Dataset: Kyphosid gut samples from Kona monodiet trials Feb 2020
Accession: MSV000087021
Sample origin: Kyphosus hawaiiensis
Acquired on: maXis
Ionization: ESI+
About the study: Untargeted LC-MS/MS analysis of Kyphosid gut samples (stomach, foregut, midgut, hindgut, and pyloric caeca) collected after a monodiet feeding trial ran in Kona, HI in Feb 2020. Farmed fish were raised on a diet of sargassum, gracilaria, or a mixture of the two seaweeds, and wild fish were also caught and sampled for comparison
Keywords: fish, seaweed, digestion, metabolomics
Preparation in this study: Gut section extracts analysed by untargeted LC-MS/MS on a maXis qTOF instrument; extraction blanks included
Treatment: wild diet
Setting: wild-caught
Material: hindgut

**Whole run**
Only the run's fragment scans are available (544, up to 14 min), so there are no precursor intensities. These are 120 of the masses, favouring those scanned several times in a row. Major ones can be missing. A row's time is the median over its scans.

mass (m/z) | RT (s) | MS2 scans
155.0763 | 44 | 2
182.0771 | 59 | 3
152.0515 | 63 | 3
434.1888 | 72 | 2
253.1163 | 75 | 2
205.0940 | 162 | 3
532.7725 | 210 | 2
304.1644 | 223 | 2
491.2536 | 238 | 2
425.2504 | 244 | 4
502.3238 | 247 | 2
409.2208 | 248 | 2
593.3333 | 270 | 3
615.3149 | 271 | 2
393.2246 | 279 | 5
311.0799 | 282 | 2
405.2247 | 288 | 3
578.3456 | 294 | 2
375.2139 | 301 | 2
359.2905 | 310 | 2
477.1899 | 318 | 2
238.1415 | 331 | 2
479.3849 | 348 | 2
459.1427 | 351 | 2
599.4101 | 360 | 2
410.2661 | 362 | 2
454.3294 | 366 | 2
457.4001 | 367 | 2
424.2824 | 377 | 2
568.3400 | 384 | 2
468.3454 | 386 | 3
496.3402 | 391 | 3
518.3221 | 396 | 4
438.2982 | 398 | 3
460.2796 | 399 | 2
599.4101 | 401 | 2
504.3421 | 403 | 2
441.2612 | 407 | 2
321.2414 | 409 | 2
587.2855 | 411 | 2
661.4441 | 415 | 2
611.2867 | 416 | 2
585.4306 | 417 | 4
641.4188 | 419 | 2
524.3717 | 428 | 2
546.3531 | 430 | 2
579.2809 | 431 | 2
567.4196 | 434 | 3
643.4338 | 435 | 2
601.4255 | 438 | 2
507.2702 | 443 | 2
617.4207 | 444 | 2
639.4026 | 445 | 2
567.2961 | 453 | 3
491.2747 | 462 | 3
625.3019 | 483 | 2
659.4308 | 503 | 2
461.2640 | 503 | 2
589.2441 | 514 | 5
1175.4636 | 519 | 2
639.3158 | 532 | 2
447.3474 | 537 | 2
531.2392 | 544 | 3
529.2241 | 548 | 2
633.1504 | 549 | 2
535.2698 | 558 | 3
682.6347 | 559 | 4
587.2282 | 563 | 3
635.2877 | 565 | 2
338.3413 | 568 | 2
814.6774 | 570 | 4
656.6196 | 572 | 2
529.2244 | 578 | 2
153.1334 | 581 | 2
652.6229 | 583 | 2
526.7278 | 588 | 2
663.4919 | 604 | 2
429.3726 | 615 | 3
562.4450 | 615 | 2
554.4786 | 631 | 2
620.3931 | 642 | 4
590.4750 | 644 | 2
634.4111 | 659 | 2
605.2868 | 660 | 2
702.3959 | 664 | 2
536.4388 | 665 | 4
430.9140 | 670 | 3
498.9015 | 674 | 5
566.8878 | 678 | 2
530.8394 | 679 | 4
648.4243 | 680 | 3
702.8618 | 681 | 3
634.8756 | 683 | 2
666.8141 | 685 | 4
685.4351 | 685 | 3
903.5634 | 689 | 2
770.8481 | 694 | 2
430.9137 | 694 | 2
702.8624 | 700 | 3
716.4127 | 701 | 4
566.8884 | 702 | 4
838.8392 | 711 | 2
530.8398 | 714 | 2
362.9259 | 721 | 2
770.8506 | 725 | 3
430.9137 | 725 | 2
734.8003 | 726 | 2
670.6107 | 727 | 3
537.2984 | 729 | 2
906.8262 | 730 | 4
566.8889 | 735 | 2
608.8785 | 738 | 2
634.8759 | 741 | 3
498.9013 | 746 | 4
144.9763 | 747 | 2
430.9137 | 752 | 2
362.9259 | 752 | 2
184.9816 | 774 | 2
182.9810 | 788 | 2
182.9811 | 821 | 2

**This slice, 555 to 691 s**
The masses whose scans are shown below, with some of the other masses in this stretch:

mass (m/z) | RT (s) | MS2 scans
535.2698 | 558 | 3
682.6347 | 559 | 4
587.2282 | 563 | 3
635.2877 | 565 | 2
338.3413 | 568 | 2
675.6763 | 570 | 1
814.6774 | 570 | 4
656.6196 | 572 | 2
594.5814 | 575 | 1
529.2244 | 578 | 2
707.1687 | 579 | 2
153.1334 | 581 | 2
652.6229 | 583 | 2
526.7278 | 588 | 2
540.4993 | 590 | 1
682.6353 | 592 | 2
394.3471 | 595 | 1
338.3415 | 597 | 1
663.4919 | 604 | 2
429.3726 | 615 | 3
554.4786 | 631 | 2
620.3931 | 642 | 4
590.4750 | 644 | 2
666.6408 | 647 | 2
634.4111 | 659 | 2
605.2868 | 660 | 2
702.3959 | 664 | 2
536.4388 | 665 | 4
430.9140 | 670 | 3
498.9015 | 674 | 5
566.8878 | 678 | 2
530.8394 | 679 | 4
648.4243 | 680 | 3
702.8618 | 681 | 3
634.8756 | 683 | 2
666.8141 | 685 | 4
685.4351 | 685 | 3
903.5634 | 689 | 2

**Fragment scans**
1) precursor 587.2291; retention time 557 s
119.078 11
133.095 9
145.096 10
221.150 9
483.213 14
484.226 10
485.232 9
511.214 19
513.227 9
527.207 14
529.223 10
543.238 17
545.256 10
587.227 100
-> Precursor loses CO2 to 543.238, C2H4O2 to 527.207, C2H2O3 to 513.227.

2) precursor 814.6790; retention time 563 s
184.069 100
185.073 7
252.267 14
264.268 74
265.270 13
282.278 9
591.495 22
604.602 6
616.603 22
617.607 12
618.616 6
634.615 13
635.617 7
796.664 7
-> The ion is C47H92NO9+. Much of the strong signal is not assigned to this ion.

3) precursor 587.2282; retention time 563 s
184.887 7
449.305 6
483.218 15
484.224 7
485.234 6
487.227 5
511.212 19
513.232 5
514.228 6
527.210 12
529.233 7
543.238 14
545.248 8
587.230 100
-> Precursor loses CO2 to 543.238.

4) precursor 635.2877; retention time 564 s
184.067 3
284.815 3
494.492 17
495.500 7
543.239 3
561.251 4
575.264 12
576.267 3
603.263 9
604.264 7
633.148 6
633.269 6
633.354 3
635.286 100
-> Best ion formula, uncertain: C37H39N4O6+.

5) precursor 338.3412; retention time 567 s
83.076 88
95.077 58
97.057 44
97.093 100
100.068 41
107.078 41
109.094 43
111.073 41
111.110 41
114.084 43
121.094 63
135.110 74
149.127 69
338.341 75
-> Best ion formula, uncertain: C22H44NO+. A better scan would help confirm this. Much of the strong signal is not assigned to this ion.

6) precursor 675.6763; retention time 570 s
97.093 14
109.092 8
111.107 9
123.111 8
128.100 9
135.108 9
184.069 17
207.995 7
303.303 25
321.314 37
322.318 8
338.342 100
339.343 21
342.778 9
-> Best ion formula, uncertain: C44H87N2O2+. Confidence 0.61.
Annotated peaks: 338.342 = C22H44NO+; 321.314 = C22H41O+

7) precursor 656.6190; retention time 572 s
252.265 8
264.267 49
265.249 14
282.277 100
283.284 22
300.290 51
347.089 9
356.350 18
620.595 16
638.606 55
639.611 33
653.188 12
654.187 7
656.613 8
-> Best ion formula, uncertain: C40H82NO5+. A better scan would help confirm this.

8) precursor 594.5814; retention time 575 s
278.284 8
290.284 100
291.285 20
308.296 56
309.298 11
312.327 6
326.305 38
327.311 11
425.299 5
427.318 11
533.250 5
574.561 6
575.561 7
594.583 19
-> Tentative formulas, best first: C38H76NO3+ 0.77. If right, neutral C38H75NO3, [M+H]+. If C38H76NO3+: assigned ions: 326.305 C20H40NO2+, 312.327 C20H42NO+, 308.296 C20H38NO+, 290.284 C20H36N+, 278.284 C19H36N+.

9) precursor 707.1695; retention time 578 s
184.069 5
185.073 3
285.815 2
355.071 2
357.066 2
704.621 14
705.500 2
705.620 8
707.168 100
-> Reads as siloxane background ion. A better scan would help confirm this. Confidence 0.92.

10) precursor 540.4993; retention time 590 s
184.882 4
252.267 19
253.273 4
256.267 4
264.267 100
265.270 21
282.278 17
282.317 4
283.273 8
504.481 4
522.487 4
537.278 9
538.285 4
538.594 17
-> Tentative formulas, best first: C33H66NO4+ 0.86. If right, neutral C33H65NO4, [M+H]+. If C33H66NO4+: fragment formulas: 522.487 C33H64NO3+, 282.317 C19H40N+, 282.278 C18H36NO+, 264.267 C18H34N+.

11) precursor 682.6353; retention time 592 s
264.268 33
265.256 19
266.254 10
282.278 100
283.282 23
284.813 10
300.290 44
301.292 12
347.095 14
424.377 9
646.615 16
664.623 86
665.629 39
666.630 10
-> Tentatively the lipid Cer 42:1;O4 (C42H83NO5, [M+H]+). Confidence 0.52.
Annotated peaks: 664.623 = C42H82NO4+; 646.615 = C42H80NO3+; 424.377 = C26H50NO3+; 300.290 = C18H38NO2+; 282.278 = C18H36NO+; 264.268 = C18H34N+

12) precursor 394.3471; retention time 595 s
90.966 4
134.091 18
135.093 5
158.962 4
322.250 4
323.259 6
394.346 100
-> The ion is C28H44N+. A better scan would help confirm this.

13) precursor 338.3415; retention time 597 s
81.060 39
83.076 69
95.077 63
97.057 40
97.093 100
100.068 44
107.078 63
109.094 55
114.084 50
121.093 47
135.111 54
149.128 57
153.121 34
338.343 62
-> The ion is C22H44NO+. A better scan would help confirm this. Much of the strong signal is not assigned to this ion.

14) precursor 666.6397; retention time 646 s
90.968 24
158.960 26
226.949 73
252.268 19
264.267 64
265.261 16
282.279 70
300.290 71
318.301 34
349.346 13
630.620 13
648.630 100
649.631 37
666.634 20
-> Likely formula C42H83NO4 ([M+H]+, ion C42H84NO4+). Confidence 0.95.
Annotated peaks: 666.634 = C42H84NO4+ precursor; 648.630 = C42H82NO3+; 630.620 = C42H80NO2+; 349.346 = C24H45O+; 318.301 = C18H40NO3+; 300.290 = C18H38NO2+; 282.279 = C18H36NO+; 252.268 = C17H34N+

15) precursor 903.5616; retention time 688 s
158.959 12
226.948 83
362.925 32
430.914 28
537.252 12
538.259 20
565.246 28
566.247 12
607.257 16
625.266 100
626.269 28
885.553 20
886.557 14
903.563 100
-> Best ion formula, uncertain: C55H75N4O7+. Confidence 0.53.
Possible structures for C55H74N4O7 [M+H]+ (probability): C=Cc1c(C)c2cc3nc(c4c5nc(cc6[nH]c(cc1[nH]2)c(C)c6CC)C(C)=C5C(=O)OC4(O)C(=O)OC)C(CCC(=O)OCC=C(C)CCCC(C)CCCC(C)CCCC(C)C)C3C 0.24; CCC1=C(C)C2=NC1=CC1=C(C)C3=C(O)C(O)(C(=O)OC)C(=C4NC(=CC5=NC(=C2)C(C(C)=O)=C5C)C(C)C4CCC(=O)OCC=C(C)CCCC(C)CCCC(C)CCCC(C)C)C3=N1 0.13; C=Cc1c(C)c2cc3nc(c4c5nc(cc6[nH]c(cc1[nH]2)c(C)c6CC)C(C)=C5C1(O)OOC41C(=O)OC)C(CCC(=O)OCC=C(C)CCCC(C)CCCC(C)CCCC(C)C)C3C 0.04; other 0.59
Annotated peaks: 903.563 = C55H75N4O7+ precursor; 886.557 = C55H74N4O6+•; 885.553 = C55H73N4O6+; 625.266 = C35H37N4O7+; 607.257 = C35H35N4O6+; 565.246 = C33H33N4O5+; 538.259 = C34H36NO5+; 537.252 = C32H33N4O4+

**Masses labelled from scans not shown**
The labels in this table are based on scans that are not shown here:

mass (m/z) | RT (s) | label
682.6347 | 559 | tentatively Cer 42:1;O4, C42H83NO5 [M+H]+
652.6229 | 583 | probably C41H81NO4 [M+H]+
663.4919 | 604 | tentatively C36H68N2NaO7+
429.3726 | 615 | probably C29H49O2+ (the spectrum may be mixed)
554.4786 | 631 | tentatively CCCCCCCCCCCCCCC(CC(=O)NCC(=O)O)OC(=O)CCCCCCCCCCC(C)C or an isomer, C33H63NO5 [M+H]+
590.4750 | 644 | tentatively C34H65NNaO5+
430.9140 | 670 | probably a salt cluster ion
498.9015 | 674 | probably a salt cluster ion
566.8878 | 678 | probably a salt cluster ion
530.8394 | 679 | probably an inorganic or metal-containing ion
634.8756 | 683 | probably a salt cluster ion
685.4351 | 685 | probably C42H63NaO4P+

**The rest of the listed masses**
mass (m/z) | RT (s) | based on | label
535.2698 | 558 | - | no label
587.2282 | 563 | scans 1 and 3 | no label
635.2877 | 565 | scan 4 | tentatively C37H39N4O6+
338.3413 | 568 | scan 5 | tentatively C22H44NO+ (the spectrum may be mixed)
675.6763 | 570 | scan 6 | tentatively C44H87N2O2+
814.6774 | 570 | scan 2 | probably C47H92NO9+ (the spectrum may be mixed)
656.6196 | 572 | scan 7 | tentatively C40H82NO5+
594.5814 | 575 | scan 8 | no label
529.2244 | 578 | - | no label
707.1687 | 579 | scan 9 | probably a siloxane background ion
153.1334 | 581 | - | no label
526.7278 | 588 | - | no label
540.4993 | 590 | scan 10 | no label
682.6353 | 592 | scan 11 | tentatively Cer 42:1;O4, C42H83NO5 [M+H]+
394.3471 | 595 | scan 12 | probably C28H44N+
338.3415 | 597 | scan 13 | probably C22H44NO+ (the spectrum may be mixed)
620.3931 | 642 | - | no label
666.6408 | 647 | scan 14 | probably C42H83NO4 [M+H]+
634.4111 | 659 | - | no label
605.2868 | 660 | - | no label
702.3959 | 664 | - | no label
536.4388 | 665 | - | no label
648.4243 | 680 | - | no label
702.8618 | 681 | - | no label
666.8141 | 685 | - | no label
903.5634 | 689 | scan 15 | tentatively C55H75N4O7+